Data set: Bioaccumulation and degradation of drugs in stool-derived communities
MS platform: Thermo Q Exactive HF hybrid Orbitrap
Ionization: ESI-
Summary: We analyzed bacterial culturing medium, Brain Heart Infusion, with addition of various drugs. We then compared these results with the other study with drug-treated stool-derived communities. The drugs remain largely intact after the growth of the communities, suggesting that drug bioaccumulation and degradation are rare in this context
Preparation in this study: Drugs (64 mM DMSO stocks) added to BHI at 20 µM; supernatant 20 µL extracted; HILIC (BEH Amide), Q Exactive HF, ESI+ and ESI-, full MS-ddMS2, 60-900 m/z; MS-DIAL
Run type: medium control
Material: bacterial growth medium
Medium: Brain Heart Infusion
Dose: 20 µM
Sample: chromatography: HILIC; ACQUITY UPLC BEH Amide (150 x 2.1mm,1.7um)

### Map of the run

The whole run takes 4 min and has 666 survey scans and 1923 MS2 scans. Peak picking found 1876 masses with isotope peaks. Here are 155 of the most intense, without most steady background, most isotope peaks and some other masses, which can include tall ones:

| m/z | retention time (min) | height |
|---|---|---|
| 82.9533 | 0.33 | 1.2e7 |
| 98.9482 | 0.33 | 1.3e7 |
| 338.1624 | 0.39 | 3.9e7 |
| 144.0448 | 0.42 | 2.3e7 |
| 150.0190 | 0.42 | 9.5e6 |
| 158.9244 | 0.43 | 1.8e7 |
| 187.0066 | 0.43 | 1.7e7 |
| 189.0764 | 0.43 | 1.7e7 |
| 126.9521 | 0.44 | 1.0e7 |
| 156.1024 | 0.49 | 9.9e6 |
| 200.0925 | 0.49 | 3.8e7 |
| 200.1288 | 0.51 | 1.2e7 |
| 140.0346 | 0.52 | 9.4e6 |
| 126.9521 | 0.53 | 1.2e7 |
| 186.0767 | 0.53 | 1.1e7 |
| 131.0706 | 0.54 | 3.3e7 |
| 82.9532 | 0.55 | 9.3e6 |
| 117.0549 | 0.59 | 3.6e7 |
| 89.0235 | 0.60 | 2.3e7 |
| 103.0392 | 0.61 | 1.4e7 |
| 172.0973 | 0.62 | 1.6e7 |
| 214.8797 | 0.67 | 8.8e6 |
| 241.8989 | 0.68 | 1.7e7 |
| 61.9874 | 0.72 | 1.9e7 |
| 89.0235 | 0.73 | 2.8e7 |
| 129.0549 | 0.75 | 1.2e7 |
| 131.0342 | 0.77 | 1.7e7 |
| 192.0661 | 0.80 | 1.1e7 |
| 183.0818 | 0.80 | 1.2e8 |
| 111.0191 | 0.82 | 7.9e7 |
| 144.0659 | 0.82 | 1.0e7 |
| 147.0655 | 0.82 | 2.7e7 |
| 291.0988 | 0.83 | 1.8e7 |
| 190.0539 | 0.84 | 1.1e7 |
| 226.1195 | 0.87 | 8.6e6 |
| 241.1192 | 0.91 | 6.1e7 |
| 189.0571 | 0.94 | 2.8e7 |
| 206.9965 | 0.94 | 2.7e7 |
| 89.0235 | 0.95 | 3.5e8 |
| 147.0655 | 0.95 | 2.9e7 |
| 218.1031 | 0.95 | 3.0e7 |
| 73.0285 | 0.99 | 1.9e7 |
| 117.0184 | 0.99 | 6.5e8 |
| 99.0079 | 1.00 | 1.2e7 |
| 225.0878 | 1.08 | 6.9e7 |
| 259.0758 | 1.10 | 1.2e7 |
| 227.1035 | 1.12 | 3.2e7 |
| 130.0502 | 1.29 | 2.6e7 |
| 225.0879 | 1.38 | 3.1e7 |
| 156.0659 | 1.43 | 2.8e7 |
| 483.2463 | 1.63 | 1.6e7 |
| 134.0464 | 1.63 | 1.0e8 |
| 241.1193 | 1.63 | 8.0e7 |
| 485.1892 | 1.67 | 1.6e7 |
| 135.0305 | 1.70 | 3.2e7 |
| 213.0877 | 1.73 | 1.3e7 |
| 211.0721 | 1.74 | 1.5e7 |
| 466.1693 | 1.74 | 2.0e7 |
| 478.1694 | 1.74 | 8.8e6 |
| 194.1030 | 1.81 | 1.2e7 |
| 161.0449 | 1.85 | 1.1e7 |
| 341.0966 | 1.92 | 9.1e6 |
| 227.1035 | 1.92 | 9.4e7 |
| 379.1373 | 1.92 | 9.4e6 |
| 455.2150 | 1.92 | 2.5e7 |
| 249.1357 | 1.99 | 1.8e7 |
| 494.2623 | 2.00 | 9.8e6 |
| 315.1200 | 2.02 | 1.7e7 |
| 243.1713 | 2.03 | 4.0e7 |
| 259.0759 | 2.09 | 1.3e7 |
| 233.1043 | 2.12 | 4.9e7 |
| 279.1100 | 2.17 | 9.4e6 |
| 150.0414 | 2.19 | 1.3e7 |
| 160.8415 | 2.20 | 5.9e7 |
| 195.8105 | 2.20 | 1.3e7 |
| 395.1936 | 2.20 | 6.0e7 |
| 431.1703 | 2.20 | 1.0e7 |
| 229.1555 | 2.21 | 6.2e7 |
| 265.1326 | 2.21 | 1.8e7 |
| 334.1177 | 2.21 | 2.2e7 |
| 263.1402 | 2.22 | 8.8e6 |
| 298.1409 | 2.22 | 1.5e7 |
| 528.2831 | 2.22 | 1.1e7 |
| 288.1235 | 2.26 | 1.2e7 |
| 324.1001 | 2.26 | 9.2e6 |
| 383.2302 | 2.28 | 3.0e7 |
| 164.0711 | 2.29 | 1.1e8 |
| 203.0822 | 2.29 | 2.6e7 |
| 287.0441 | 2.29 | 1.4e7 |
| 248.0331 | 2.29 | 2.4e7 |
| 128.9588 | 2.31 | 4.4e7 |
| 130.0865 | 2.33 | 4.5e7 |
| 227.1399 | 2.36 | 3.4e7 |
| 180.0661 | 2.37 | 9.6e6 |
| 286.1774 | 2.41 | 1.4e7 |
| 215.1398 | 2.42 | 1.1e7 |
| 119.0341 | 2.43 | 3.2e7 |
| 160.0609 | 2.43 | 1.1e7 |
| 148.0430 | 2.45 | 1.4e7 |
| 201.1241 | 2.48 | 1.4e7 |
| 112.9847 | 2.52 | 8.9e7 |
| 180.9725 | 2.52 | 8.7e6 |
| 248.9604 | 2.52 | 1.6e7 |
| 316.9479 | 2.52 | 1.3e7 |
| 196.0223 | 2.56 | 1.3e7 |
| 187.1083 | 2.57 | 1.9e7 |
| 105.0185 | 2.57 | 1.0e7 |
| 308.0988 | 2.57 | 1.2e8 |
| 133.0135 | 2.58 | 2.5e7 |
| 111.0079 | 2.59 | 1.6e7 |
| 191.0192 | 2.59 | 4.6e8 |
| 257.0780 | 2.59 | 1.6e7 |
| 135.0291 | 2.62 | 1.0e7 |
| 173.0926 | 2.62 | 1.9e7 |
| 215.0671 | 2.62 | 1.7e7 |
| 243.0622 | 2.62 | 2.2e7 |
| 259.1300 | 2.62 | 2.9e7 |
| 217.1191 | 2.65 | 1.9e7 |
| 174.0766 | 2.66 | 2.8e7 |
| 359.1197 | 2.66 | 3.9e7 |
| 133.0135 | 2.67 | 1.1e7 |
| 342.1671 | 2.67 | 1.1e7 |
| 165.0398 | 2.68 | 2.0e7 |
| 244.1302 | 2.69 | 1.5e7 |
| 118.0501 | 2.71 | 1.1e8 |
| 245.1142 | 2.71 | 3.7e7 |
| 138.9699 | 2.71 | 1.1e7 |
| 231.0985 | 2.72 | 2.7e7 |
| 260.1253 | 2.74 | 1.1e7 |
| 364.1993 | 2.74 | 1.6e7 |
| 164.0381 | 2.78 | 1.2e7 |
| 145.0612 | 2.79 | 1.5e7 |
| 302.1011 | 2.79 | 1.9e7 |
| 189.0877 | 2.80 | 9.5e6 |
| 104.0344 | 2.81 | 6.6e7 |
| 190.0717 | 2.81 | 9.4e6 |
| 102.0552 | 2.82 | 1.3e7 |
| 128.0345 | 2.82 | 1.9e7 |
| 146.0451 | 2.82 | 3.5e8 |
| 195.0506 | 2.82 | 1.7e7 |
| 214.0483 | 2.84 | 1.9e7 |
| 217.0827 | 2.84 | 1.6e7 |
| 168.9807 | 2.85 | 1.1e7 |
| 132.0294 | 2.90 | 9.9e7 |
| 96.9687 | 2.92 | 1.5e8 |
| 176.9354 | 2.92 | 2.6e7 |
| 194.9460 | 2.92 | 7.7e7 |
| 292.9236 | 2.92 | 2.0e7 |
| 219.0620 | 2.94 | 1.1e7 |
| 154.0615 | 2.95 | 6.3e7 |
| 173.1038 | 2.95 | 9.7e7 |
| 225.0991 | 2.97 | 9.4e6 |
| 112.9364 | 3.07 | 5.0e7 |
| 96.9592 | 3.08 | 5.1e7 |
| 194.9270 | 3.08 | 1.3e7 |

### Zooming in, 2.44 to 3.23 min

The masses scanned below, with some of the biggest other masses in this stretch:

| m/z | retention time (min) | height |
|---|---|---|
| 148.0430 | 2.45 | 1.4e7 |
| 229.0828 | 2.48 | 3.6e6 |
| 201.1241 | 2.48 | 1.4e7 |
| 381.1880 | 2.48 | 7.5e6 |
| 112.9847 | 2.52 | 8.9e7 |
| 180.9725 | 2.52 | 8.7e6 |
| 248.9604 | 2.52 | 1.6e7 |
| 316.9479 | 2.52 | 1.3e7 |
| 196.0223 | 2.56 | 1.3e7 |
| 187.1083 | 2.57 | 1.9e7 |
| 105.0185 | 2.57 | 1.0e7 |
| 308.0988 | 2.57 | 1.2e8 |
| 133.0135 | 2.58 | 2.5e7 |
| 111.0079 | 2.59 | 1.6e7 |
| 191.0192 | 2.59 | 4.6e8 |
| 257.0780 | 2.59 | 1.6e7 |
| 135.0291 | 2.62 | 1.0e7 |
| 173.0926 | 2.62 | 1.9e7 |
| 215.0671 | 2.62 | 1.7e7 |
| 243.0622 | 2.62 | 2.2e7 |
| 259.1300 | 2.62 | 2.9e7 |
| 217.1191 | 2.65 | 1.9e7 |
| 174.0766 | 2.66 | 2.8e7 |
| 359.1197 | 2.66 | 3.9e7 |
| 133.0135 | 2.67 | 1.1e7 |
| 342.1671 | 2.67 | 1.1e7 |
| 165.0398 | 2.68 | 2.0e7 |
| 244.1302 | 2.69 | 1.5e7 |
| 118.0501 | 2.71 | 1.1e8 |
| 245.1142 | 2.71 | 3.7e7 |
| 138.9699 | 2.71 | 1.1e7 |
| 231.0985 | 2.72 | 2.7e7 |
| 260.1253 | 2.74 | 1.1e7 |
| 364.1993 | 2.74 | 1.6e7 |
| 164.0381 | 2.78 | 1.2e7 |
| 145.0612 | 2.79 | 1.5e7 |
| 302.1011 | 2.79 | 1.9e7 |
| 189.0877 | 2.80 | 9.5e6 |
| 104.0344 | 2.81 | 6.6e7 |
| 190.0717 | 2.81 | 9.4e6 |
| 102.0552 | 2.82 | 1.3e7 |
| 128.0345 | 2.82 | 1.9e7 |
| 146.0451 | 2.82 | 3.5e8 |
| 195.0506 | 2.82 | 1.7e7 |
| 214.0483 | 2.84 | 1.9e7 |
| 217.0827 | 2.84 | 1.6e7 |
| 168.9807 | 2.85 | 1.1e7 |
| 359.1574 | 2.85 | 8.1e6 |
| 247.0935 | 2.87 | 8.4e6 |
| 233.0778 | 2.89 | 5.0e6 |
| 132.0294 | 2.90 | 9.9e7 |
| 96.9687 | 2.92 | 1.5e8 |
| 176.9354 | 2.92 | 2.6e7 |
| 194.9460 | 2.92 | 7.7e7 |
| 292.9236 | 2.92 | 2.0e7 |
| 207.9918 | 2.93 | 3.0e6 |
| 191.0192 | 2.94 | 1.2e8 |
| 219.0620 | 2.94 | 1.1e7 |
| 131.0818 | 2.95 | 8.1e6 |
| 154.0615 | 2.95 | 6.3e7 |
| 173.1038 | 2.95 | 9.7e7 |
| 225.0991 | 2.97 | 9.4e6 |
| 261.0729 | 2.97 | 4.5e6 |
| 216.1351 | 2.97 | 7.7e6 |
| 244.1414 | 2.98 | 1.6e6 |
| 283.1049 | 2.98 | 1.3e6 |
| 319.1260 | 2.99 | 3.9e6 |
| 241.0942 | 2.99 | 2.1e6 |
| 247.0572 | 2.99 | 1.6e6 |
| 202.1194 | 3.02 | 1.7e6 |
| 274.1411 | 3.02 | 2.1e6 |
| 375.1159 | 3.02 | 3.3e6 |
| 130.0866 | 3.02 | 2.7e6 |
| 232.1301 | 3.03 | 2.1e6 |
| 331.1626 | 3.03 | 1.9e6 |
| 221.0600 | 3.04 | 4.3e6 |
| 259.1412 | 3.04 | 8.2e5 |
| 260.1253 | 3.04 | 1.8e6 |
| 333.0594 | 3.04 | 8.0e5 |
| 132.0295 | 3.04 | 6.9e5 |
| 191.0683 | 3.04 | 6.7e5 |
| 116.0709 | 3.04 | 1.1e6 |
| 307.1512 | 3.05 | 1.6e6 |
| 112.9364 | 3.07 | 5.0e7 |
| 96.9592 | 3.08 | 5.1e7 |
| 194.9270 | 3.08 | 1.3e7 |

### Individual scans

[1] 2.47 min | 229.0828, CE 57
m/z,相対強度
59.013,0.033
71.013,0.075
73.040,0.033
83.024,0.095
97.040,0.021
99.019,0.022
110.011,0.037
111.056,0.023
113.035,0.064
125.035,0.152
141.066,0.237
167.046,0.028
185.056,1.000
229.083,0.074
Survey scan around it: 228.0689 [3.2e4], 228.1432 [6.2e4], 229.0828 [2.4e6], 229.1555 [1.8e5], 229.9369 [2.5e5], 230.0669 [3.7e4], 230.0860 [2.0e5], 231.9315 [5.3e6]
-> Likely formula C9H14N2O5 ([M-H]-, ion C9H13N2O5-). (p = 0.99).
Possible structures for C9H14N2O5 [M-H]- (probability):
- 0.22 CC(O)C1NC(=O)C(CCC(=O)O)NC1=O (in silico)
- 0.78 none of these
Assigned peaks:
- 71.013: C3H3O2-
- 83.024: C3H3N2O-
- 113.035: C4H5N2O2-
- 125.035: C5H5N2O2-
- 141.066: C6H9N2O2-
- 185.056: C7H9N2O4-
- 229.083: precursor

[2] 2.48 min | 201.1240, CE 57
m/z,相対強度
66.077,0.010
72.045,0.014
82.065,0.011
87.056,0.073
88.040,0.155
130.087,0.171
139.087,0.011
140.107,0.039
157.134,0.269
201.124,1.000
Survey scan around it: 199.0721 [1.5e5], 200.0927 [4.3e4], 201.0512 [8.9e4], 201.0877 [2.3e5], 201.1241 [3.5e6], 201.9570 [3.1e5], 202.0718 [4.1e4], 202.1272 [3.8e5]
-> Composition C9H17N2O3-; not identified further. (p = 0.99). Class: Carboxylic acids and derivatives.
Assigned peaks:
- 72.045: C3H6NO-
- 82.065: C5H8N-
- 87.056: C3H7N2O-
- 88.040: C3H6NO2-
- 130.087: C6H12NO2-
- 139.087: C7H11N2O-
- 140.107: C8H14NO-
- 157.134: C8H17N2O-
- 201.124: precursor

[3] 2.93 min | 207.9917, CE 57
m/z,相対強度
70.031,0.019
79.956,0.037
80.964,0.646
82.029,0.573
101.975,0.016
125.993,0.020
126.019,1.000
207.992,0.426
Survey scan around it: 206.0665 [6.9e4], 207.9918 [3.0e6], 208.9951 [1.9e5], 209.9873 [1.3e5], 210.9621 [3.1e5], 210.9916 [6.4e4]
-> Composition C5H6NO6S-; not identified further. (p = 1.00).
Assigned peaks:
- 80.964: HO3S-
- 82.029: C4H4NO-
- 126.019: C5H4NO3-
- 207.992: precursor

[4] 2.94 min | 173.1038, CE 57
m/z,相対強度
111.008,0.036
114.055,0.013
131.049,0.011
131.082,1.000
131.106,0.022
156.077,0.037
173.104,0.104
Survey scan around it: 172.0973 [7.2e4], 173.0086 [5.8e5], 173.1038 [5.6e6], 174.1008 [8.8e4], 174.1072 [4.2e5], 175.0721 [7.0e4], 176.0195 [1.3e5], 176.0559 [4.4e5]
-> [M-H]- of C6H14N4O2; best candidate, uncertain: Arginine, NC(N)=NCCCC(N)C(=O)O. (p = 0.66). Class: Carboxylic acids and derivatives.
Possible structures for C6H14N4O2 [M-H]- (probability):
- 0.66 Arginine, NC(N)=NCCCC(N)C(=O)O
- 0.34 none of these
Assigned peaks:
- 131.082: C5H11N2O2-
- 173.104: precursor

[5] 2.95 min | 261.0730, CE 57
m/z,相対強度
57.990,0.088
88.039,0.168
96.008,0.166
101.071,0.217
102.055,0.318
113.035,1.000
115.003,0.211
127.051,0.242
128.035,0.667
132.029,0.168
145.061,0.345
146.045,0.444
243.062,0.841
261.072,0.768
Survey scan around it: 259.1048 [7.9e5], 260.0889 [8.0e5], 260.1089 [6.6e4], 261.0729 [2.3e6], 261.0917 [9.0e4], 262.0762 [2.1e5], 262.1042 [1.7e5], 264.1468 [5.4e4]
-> Level 3: C9H14N2O7 | [M-H]- | Asp-Glu or isomer | NC(CC(=O)O)C(=O)NC(CCC(=O)O)C(=O)O.
Assigned peaks:
- 96.008: C4H2NO2-
- 102.055: C4H8NO2-
- 113.035: C4H5N2O2-
- 128.035: C5H6NO3-
- 146.045: C5H8NO4-
- 243.062: C9H11N2O6-
- 261.072: precursor

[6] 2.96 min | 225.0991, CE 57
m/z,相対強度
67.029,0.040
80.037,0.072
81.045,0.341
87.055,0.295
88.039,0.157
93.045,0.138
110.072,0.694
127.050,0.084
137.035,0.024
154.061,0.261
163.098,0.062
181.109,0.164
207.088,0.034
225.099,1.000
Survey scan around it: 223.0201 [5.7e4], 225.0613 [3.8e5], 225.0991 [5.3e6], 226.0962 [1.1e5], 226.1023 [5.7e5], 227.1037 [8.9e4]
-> Likely formula C9H14N4O3 ([M-H]-, ion C9H13N4O3-). (p = 1.00). Class: Carboxylic acids and derivatives.
Possible structures for C9H14N4O3 [M-H]- (probability):
- 0.42 Alanylhistidine, CC(N)C(=O)NC(Cc1cnc[nH]1)C(=O)O
- 0.34 Carnosine, NCCC(=O)NC(Cc1cnc[nH]1)C(=O)O
- 0.24 none of these
Assigned peaks:
- 67.029: C3H3N2-
- 81.045: C4H5N2-
- 87.055: C3H7N2O-
- 88.039: C3H6NO2-
- 93.045: C5H5N2-
- 110.072: C5H8N3-
- 127.050: C5H7N2O2-
- 154.061: C6H8N3O2-
- 163.098: C8H11N4-
- 181.109: C8H13N4O-
- 207.088: C9H11N4O2-
- 225.099: precursor

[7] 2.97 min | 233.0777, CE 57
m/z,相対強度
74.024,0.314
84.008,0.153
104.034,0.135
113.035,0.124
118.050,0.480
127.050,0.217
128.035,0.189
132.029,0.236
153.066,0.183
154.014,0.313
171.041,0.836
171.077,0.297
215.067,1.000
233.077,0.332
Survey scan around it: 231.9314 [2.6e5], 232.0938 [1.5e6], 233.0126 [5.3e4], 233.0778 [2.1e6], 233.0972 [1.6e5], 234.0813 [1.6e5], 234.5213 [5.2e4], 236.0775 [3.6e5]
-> Likely formula C8H14N2O6 ([M-H]-, ion C8H13N2O6-). (p = 0.99). Class: Carboxylic acids and derivatives.
Possible structures for C8H14N2O6 [M-H]- (probability):
- 0.35 aspartylthreonine, CC(O)C(NC(=O)C(N)CC(=O)O)C(=O)O
- 0.04 H-glu-ser-oh, NC(CCC(=O)O)C(=O)NC(CO)C(=O)O
- 0.03 beta-aspartyl-threonine, CC(O)C(NC(=O)CC(N)C(=O)O)C(=O)O
- 0.58 none of these
Assigned peaks:
- 74.024: C2H4NO2-
- 84.008: C3H2NO2-
- 104.034: C3H6NO3-
- 113.035: C4H5N2O2-
- 118.050: C4H8NO3-
- 127.050: C5H7N2O2-
- 128.035: C5H6NO3-
- 132.029: C4H6NO4-
- 153.066: C7H9N2O2-
- 154.014: C6H4NO4-
- 171.041: C6H7N2O4-
- 171.077: C7H11N2O3-
- 215.067: C8H11N2O5-
- 233.077: precursor

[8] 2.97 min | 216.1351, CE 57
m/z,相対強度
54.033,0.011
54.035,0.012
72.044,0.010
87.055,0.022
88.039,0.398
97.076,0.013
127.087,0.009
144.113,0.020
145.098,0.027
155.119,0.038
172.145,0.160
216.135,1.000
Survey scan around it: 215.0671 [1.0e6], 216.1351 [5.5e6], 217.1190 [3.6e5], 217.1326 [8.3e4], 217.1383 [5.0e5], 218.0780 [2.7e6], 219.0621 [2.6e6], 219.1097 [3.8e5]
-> Composition C9H18N3O3-; not identified further. (p = 1.00). Class: Carboxylic acids and derivatives. Possibly formed in the source.
Assigned peaks:
- 87.055: C3H7N2O-
- 88.039: C3H6NO2-
- 144.113: C6H14N3O-
- 145.098: C6H13N2O2-
- 155.119: C8H15N2O-
- 172.145: C8H18N3O-
- 216.135: precursor

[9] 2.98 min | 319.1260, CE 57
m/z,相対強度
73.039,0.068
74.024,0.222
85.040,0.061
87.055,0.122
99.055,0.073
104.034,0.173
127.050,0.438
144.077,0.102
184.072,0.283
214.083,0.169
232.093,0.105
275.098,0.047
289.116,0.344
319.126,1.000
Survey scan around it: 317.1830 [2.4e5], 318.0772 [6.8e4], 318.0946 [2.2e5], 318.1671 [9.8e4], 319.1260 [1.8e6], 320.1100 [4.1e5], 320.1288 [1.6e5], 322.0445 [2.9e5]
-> Likely formula C11H20N4O7 ([M-H]-, ion C11H19N4O7-). (p = 0.98). Class: Polypeptides.
Possible structures for C11H20N4O7 [M-H]- (probability):
- 0.10 Ser-Gln-Ser, NC(=O)CCC(NC(=O)C(N)CO)C(=O)NC(CO)C(=O)O
- 0.90 none of these
Assigned peaks:
- 73.039: C2H5N2O-
- 74.024: C2H4NO2-
- 85.040: C3H5N2O-
- 87.055: C3H7N2O-
- 99.055: C4H7N2O-
- 104.034: C3H6NO3-
- 127.050: C5H7N2O2-
- 144.077: C5H10N3O2-
- 184.072: C7H10N3O3-
- 214.083: C8H12N3O4-
- 232.093: C8H14N3O5-
- 275.098: C9H15N4O6-
- 319.126: precursor

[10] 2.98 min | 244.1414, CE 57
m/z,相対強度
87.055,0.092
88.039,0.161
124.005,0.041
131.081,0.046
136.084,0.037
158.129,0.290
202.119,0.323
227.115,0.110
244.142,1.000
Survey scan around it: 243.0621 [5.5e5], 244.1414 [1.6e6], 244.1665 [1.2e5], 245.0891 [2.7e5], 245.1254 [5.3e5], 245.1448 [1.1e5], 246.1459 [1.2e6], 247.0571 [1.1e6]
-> Likely formula C9H19N5O3 ([M-H]-, ion C9H18N5O3-). (p = 0.99). Class: Carboxylic acids and derivatives.
Possible structures for C9H19N5O3 [M-H]- (probability):
- 0.24 Arginylalanine, CC(NC(=O)C(N)CCCNC(=N)N)C(=O)O
- 0.10 alanylarginine, CC(N)C(=O)NC(CCCN=C(N)N)C(=O)O
- 0.66 none of these
Assigned peaks:
- 87.055: C3H7N2O-
- 88.039: C3H6NO2-
- 131.081: C5H11N2O2-
- 158.129: C7H16N3O-
- 202.119: C8H16N3O3-
- 227.115: C9H15N4O3-
- 244.142: precursor

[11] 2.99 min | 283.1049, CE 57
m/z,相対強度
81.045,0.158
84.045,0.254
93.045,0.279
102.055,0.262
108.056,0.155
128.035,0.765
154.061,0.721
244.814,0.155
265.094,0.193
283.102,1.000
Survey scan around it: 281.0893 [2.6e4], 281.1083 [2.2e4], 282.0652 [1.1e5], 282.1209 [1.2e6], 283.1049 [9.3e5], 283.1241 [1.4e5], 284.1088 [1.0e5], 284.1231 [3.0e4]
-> Composition C11H15N4O5-; not identified further. (p = 1.00).
Assigned peaks:
- 81.045: C4H5N2-
- 84.045: C4H6NO-
- 93.045: C5H5N2-
- 102.055: C4H8NO2-
- 108.056: C5H6N3-
- 128.035: C5H6NO3-
- 154.061: C6H8N3O2-
- 265.094: C11H13N4O4-
- 283.102: precursor

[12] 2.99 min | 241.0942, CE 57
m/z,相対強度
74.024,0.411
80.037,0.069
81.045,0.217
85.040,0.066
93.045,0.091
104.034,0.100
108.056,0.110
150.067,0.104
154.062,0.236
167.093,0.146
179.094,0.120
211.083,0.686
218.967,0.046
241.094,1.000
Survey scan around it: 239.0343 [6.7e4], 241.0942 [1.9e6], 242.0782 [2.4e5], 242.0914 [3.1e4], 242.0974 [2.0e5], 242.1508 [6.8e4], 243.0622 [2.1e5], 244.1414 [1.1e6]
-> [M-H]- of C9H14N4O4. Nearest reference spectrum Histidylserine, NC(Cc1cnc[nH]1)C(=O)NC(CO)C(=O)O; the fit is partial, so an isomer is as likely. (Organic acids and derivatives > Carboxylic acids and derivatives).
Assigned peaks:
- 104.034: C3H6NO3-
- 108.056: C5H6N3-
- 150.067: C7H8N3O-
- 154.062: C6H8N3O2-
- 167.093: C7H11N4O-
- 179.094: C8H11N4O-
- 211.083: C8H11N4O3-
- 241.094: precursor

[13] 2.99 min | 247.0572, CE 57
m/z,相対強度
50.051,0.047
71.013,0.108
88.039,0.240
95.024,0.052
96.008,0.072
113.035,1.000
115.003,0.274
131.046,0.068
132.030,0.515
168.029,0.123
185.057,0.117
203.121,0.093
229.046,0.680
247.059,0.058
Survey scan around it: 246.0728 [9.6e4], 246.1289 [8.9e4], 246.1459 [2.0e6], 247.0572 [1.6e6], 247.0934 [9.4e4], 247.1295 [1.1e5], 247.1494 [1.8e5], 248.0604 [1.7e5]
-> Composition C8H11N2O7-; not identified further. (p = 1.00). Class: Carboxylic acids and derivatives.
Assigned peaks:
- 71.013: C3H3O2-
- 88.039: C3H6NO2-
- 95.024: C4H3N2O-
- 96.008: C4H2NO2-
- 113.035: C4H5N2O2-
- 115.003: C4H3O4-
- 131.046: C4H7N2O3-
- 132.030: C4H6NO4-
- 168.029: C7H6NO4-
- 185.057: C7H9N2O4-
- 229.046: C8H9N2O6-

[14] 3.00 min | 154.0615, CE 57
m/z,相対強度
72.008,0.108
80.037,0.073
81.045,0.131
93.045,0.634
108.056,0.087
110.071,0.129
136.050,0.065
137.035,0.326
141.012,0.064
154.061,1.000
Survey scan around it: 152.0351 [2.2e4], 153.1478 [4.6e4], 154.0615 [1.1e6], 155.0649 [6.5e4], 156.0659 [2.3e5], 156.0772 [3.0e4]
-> Putatively histidine (C6H9N3O2, [M-H]-): NC(Cc1cnc[nH]1)C(=O)O. Compound class: Organic acids and derivatives > Carboxylic acids and derivatives.
Assigned peaks:
- 72.008: C2H2NO2-
- 81.045: C4H5N2- (piece *Cc1cnc[nH]1)
- 93.045: C5H5N2-
- 108.056: C5H6N3-
- 110.071: C5H8N3-
- 136.050: C6H6N3O-
- 137.035: C6H5N2O2-
- 154.061: precursor

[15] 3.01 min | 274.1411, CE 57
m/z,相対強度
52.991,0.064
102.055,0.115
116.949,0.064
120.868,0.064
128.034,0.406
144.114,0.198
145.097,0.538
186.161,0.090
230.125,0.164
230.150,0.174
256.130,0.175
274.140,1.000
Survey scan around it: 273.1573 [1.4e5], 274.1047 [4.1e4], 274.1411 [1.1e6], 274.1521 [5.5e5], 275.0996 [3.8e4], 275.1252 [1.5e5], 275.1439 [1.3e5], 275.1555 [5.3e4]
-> Likely formula C11H21N3O5 ([M-H]-, ion C11H20N3O5-). (p = 1.00).
Possible structures for C11H21N3O5 [M-H]- (probability):
- 0.48 lysylglutamic acid, NCCCCC(N)C(=O)NC(CCC(=O)O)C(=O)O
- 0.06 H-Glu-Lys-OH, NCCCCC(NC(=O)C(N)CCC(=O)O)C(=O)O
- 0.46 none of these
Assigned peaks:
- 102.055: C4H8NO2-
- 128.034: C5H6NO3-
- 144.114: C6H14N3O-
- 145.097: C6H13N2O2-
- 186.161: C9H20N3O-
- 230.150: C10H20N3O3-
- 256.130: C11H18N3O4-
- 274.140: precursor

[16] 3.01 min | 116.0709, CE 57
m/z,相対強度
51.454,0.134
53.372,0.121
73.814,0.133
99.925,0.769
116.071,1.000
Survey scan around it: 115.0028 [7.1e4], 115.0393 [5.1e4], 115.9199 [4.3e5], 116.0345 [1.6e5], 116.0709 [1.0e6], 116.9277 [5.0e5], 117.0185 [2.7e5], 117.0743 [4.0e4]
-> Ion formula probably C5H10NO2-. A better scan would help confirm this.

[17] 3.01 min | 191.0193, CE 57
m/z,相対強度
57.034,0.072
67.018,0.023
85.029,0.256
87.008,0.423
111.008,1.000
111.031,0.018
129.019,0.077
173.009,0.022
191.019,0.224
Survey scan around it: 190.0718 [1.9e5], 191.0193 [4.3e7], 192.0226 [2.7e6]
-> Citric acid, C6H8O7, [M-H]-, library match (level 2). SMILES C(C(=O)O)C(O)(CC(=O)O)C(=O)O. Belongs to Organic acids and derivatives > Carboxylic acids and derivatives.
Assigned peaks:
- 57.034: C3H5O-
- 85.029: C4H5O2-
- 87.008: C3H3O3-
- 111.008: C5H3O3-
- 129.019: C5H5O4-
- 173.009: C6H5O6-
- 191.019: precursor

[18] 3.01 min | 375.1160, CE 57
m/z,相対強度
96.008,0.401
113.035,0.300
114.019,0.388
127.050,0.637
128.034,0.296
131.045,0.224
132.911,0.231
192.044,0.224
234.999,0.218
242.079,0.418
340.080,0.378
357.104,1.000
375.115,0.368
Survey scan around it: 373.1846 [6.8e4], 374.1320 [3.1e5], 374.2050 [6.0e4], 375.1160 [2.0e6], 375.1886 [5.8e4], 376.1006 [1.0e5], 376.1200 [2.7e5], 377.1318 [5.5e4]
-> Likely Asp-Glu-Asn, NC(=O)CC(NC(=O)C(CCC(=O)O)NC(=O)C(N)CC(=O)O)C(=O)O or a close isomer (C13H20N4O9, [M-H]-). (p = 0.72). Class: Polypeptides.
Assigned peaks:
- 96.008: C4H2NO2-
- 113.035: C4H5N2O2-
- 114.019: C4H4NO3-
- 127.050: C5H7N2O2-
- 128.034: C5H6NO3-
- 131.045: C4H7N2O3-
- 357.104: C13H17N4O8-
- 375.115: precursor

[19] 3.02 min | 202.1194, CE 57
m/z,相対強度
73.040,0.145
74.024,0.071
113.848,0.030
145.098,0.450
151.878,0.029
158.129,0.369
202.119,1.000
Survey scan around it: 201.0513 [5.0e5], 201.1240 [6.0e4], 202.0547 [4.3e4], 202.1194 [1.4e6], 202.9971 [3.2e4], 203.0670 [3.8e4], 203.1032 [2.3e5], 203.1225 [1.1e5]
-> Likely GK dipeptide, NCCCCC(NC(=O)CN)C(=O)O or a close isomer (C8H17N3O3, [M-H]-). (p = 0.72). Class: Carboxylic acids and derivatives.
Assigned peaks:
- 73.040: C2H5N2O-
- 74.024: C2H4NO2-
- 145.098: C6H13N2O2-
- 158.129: C7H16N3O-
- 202.119: precursor

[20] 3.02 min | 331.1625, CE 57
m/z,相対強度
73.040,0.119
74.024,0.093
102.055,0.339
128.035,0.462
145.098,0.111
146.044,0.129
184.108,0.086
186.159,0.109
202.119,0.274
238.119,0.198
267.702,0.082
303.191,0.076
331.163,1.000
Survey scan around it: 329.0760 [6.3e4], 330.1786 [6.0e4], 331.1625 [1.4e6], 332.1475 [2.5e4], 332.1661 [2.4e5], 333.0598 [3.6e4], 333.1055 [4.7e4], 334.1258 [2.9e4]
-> Likely formula C13H24N4O6 ([M-H]-, ion C13H23N4O6-). (p = 0.95).
Possible structures for C13H24N4O6 [M-H]- (probability):
- 0.49 Gly-Lys-Glu, NCCCCC(NC(=O)CN)C(=O)NC(CCC(=O)O)C(=O)O
- 0.51 none of these
Assigned peaks:
- 73.040: C2H5N2O-
- 74.024: C2H4NO2-
- 102.055: C4H8NO2-
- 128.035: C5H6NO3-
- 145.098: C6H13N2O2-
- 146.044: C5H8NO4-
- 184.108: C8H14N3O2-
- 186.159: C9H20N3O-
- 202.119: C8H16N3O3-
- 238.119: C11H16N3O3-
- 331.163: precursor

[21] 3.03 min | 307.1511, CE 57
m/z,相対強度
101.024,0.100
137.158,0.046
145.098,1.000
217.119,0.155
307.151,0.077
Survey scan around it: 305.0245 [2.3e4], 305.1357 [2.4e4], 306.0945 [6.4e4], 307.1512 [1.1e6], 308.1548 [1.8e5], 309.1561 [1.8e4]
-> [M-H]- of C12H24N2O7, probably fructosyl-lysine, NC(CCCCNCC(=O)C(O)C(O)C(O)CO)C(=O)O. (p = 0.85). Class: Carboxylic acids and derivatives.
Possible structures for C12H24N2O7 [M-H]- (probability):
- 0.85 fructosyl-lysine, NC(CCCCNCC(=O)C(O)C(O)C(O)CO)C(=O)O
- 0.15 none of these
Assigned peaks:
- 101.024: C4H5O3-
- 145.098: C6H13N2O2- (piece *NCCCCC(N)C(=O)O)
- 217.119: C9H17N2O4- (piece *C(O)C(=O)CNCCCCC(N)C(=O)O)
- 307.151: precursor

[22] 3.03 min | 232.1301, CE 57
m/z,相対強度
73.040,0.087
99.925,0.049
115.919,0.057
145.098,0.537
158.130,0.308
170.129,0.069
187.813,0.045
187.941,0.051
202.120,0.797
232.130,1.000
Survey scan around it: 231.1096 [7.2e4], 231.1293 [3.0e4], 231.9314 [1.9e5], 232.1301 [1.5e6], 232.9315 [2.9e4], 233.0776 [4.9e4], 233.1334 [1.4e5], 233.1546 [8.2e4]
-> Tentatively Seryl-lysine, NCCCCC(NC(=O)C(N)CO)C(=O)O or a related isomer (C9H19N3O4, [M-H]-). (p = 0.69).
Assigned peaks:
- 73.040: C2H5N2O-
- 145.098: C6H13N2O2-
- 158.130: C7H16N3O-
- 170.129: C8H16N3O-
- 202.120: C8H16N3O3-
- 232.130: precursor

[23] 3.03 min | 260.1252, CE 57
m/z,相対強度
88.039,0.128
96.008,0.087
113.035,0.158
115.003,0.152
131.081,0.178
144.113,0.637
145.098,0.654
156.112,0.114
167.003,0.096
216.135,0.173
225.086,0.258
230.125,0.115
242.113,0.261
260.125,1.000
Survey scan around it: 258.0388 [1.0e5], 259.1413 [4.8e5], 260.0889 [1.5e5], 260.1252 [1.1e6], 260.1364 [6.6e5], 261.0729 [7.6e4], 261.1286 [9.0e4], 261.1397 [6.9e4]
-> Likely formula C10H19N3O5 ([M-H]-, ion C10H18N3O5-). (p = 0.98). Class: Carboxylic acids and derivatives.
Assigned peaks:
- 88.039: C3H6NO2-
- 96.008: C4H2NO2-
- 113.035: C4H5N2O2-
- 115.003: C4H3O4-
- 131.081: C5H11N2O2-
- 144.113: C6H14N3O-
- 145.098: C6H13N2O2-
- 156.112: C7H14N3O-
- 216.135: C9H18N3O3-
- 225.086: C10H13N2O4-
- 242.113: C10H16N3O4-
- 260.125: precursor

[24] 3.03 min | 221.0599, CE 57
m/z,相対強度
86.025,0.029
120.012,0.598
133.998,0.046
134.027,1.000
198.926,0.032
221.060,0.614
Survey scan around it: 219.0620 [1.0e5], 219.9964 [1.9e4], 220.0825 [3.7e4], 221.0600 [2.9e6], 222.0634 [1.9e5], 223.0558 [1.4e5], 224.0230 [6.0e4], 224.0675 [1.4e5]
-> C7H14N2O4S, seen as [M-H]-; assigned to Cystathionine, NC(CCSCC(N)C(=O)O)C(=O)O. (p = 0.96). Class: Carboxylic acids and derivatives.
Possible structures for C7H14N2O4S [M-H]- (probability):
- 0.96 Cystathionine, NC(CCSCC(N)C(=O)O)C(=O)O
- 0.04 none of these
Assigned peaks:
- 120.012: C3H6NO2S-
- 134.027: C4H8NO2S-
- 221.060: precursor

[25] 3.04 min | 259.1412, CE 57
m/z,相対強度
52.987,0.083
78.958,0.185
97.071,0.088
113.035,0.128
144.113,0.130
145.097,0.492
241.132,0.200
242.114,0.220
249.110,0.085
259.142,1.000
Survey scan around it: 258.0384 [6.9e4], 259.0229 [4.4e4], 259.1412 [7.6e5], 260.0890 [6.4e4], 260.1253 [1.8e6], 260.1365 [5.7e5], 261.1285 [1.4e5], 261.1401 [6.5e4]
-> Likely formula C10H20N4O4 ([M-H]-, ion C10H19N4O4-). (p = 0.97). Class: Carboxylic acids and derivatives.
Possible structures for C10H20N4O4 [M-H]- (probability):
- 0.28 Lys-Asn, NCCCCC(N)C(=O)NC(CC(N)=O)C(=O)O
- 0.15 Asparaginyl-Lysine, NCCCCC(NC(=O)C(N)CC(N)=O)C(=O)O
- 0.57 none of these
Assigned peaks:
- 113.035: C4H5N2O2-
- 144.113: C6H14N3O-
- 145.097: C6H13N2O2-
- 242.114: C10H16N3O4-
- 259.142: precursor

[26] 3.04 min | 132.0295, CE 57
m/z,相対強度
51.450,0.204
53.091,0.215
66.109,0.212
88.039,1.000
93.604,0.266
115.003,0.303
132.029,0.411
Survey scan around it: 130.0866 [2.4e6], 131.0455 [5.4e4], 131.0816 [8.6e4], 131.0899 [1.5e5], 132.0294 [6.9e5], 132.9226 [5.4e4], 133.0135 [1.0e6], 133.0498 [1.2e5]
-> C4H7NO4, seen as [M-H]-; assigned to Aspartic acid, NC(CC(=O)O)C(=O)O. (p = 0.97). Class: Carboxylic acids and derivatives.
Possible structures for C4H7NO4 [M-H]- (probability):
- 0.97 Aspartic acid, NC(CC(=O)O)C(=O)O
- 0.03 none of these
Assigned peaks:
- 88.039: C3H6NO2-
- 115.003: C4H3O4-
- 132.029: precursor

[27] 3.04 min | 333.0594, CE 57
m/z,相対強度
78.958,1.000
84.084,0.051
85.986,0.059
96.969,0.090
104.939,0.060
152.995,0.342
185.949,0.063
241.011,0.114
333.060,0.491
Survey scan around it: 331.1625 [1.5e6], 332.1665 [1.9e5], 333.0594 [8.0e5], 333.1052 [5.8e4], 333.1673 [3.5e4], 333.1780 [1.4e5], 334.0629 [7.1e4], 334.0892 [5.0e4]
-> Likely formula C9H19O11P ([M-H]-, ion C9H18O11P-). (p = 0.92).
Possible structures for C9H19O11P [M-H]- (probability):
- 0.49 Glycerylphosphoinositol, O=P(O)(OCC(O)CO)OC1C(O)C(O)C(O)C(O)C1O
- 0.07 O=P(O)(OCC(O)CO)OC1OC(CO)C(O)C(O)C1O
- 0.03 O=P(O)(OC(CO)CO)OC1C(O)C(O)C(O)C(O)C1O (in silico)
- 0.41 none of these
Assigned peaks:
- 78.958: O3P-
- 96.969: H2O4P-
- 152.995: C3H6O5P-
- 241.011: C6H10O8P-
- 333.060: precursor

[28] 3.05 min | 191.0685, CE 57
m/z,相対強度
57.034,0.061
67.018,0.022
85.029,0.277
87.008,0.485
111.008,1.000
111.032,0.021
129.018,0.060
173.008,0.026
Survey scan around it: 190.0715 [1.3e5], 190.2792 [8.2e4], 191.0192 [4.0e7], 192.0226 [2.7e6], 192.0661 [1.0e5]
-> Ion formula probably C6H11N2O5-. (p = 0.80) The spectrum may be mixed.
Assigned peaks:
- 57.034: C3H5O-
- 85.029: C4H5O2-
- 87.008: C3H3O3-
- 111.008: C5H3O3-
- 129.018: C5H5O4-

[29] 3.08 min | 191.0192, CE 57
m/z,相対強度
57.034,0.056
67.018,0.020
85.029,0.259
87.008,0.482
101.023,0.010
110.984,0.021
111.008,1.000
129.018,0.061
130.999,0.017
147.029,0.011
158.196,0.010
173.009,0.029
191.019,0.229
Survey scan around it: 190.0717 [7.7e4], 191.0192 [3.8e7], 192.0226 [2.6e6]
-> [M-H]- of Citric acid (C6H8O7); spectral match. O=C(O)CC(O)(CC(=O)O)C(=O)O.
Assigned peaks:
- 57.034: C3H5O-
- 67.018: C4H3O-
- 85.029: C4H5O2-
- 87.008: C3H3O3-
- 101.023: C4H5O3-
- 111.008: C5H3O3-
- 129.018: C5H5O4-
- 130.999: C4H3O5- (piece *C(O)(CC(=O)O)C(=O)O)
- 147.029: C5H7O5-
- 173.009: C6H5O6-
- 191.019: precursor

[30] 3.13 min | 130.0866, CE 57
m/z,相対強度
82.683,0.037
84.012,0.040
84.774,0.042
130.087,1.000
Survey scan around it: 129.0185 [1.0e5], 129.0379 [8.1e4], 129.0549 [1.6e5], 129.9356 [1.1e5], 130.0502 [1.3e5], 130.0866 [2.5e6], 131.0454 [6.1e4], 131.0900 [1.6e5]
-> Ion formula probably C6H12NO2-. A better scan would help confirm this.

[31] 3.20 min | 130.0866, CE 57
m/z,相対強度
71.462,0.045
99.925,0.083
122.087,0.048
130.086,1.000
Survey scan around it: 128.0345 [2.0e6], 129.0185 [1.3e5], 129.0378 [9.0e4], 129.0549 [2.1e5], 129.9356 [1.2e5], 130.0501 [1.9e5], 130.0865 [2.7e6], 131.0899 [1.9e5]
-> Ion formula probably C6H12NO2-. A better scan would help confirm this.

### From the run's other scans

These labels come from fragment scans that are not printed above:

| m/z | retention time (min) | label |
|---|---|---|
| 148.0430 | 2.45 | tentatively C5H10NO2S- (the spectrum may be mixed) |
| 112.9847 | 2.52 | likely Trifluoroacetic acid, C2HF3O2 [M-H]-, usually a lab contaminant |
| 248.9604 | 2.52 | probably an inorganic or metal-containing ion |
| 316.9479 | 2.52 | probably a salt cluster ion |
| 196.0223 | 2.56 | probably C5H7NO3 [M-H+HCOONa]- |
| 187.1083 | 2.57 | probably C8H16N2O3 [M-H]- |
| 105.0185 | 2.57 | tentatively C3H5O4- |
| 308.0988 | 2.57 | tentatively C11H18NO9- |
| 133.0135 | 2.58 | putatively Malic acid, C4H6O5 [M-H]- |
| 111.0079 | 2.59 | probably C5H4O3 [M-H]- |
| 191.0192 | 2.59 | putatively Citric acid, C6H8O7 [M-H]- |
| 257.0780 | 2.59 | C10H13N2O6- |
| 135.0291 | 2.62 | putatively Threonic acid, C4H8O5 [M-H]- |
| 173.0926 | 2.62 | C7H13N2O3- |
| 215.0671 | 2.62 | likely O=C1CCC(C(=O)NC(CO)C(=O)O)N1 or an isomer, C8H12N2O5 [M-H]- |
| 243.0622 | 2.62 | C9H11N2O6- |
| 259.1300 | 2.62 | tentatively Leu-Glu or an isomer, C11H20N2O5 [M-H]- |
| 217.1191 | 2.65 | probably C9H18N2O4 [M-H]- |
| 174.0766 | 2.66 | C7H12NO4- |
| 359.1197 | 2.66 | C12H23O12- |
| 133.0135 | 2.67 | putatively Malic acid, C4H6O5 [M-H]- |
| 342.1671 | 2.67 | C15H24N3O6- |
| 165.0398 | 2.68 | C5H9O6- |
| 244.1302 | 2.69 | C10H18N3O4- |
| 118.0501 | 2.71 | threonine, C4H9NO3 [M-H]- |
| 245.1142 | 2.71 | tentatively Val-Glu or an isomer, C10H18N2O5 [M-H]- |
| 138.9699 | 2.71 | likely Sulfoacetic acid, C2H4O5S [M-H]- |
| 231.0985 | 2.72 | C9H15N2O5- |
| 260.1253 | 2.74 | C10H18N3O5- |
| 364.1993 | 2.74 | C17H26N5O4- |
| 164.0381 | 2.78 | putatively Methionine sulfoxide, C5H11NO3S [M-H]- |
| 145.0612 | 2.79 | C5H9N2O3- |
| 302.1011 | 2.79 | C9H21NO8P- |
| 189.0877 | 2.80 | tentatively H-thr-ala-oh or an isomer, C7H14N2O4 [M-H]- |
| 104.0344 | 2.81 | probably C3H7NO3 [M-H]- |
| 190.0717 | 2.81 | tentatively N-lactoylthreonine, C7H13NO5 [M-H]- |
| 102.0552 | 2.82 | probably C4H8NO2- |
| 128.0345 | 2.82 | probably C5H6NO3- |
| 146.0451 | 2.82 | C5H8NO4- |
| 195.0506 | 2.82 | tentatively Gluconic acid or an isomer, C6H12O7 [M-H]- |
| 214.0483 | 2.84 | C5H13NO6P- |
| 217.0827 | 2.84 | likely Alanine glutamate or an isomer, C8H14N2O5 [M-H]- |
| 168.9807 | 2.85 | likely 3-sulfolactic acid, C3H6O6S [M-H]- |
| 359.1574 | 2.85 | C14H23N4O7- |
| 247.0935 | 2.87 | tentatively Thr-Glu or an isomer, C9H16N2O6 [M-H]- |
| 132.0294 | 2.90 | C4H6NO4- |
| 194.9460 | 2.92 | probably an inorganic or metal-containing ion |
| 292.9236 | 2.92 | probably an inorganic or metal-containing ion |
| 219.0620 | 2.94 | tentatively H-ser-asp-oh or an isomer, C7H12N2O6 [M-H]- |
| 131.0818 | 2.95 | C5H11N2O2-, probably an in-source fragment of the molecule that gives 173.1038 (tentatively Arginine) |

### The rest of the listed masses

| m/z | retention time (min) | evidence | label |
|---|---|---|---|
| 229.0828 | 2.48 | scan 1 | probably C9H14N2O5 [M-H]- |
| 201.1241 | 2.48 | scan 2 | C9H17N2O3- |
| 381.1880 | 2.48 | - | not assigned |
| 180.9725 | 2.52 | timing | probably [M-H+HCOONa]- of the molecule that gives 112.9847 (likely Trifluoroacetic acid), usually a lab contaminant |
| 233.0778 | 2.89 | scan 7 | probably C8H14N2O6 [M-H]- |
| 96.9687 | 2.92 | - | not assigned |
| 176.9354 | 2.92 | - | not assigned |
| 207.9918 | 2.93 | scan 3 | C5H6NO6S- |
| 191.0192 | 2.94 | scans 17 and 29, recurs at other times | putatively Citric acid, C6H8O7 [M-H]- (perhaps background, or a peak's tail) |
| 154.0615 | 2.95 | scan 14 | putatively histidine, C6H9N3O2 [M-H]- |
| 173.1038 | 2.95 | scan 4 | tentatively Arginine, C6H14N4O2 [M-H]- |
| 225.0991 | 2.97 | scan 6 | probably C9H14N4O3 [M-H]- |
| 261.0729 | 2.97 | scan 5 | tentatively Asp-Glu or an isomer, C9H14N2O7 [M-H]- |
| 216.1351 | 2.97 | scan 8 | C9H18N3O3- |
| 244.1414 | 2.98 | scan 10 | probably C9H19N5O3 [M-H]- |
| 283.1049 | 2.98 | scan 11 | C11H15N4O5- |
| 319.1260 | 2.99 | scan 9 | probably C11H20N4O7 [M-H]- |
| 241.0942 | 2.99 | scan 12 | tentatively Histidylserine or an isomer, C9H14N4O4 [M-H]- |
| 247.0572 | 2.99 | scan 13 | C8H11N2O7- |
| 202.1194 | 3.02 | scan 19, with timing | likely GK dipeptide or an isomer, C8H17N3O3 [M-H]-, though it may just be an in-source fragment of the molecule that gives 232.1301 (tentatively Seryl-lysine or an isomer) |
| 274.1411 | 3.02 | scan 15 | probably C11H21N3O5 [M-H]- |
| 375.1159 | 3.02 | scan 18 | likely Asp-Glu-Asn or an isomer, C13H20N4O9 [M-H]- |
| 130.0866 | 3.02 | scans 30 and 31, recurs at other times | tentatively C6H12NO2- (perhaps background, or a peak's tail) |
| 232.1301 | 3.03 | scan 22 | tentatively Seryl-lysine or an isomer, C9H19N3O4 [M-H]- |
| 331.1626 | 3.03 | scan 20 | probably C13H24N4O6 [M-H]- |
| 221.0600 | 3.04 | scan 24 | Cystathionine, C7H14N2O4S [M-H]- |
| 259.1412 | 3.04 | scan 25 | probably C10H20N4O4 [M-H]- |
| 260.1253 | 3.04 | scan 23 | probably C10H19N3O5 [M-H]- |
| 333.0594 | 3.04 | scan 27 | probably C9H19O11P [M-H]- |
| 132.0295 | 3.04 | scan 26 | Aspartic acid, C4H7NO4 [M-H]- |
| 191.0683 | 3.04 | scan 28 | tentatively C6H11N2O5- (the spectrum may be mixed) |
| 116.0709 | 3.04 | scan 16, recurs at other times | tentatively C5H10NO2- (perhaps background, or a peak's tail) |
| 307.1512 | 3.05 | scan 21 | likely fructosyl-lysine, C12H24N2O7 [M-H]- |
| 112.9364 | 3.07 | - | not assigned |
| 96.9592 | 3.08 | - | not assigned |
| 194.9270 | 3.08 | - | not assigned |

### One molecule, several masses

- At 2.52 min, 2 masses probably come from one molecule, likely Trifluoroacetic acid (C2HF3O2), usually a lab contaminant: 112.9847 [M-H]- and 180.9725 [M-H+HCOONa]-.
- At 2.95 min, 2 masses probably come from one molecule, tentatively Arginine (C6H14N4O2): 173.1038 [M-H]- and 131.0818 fragment.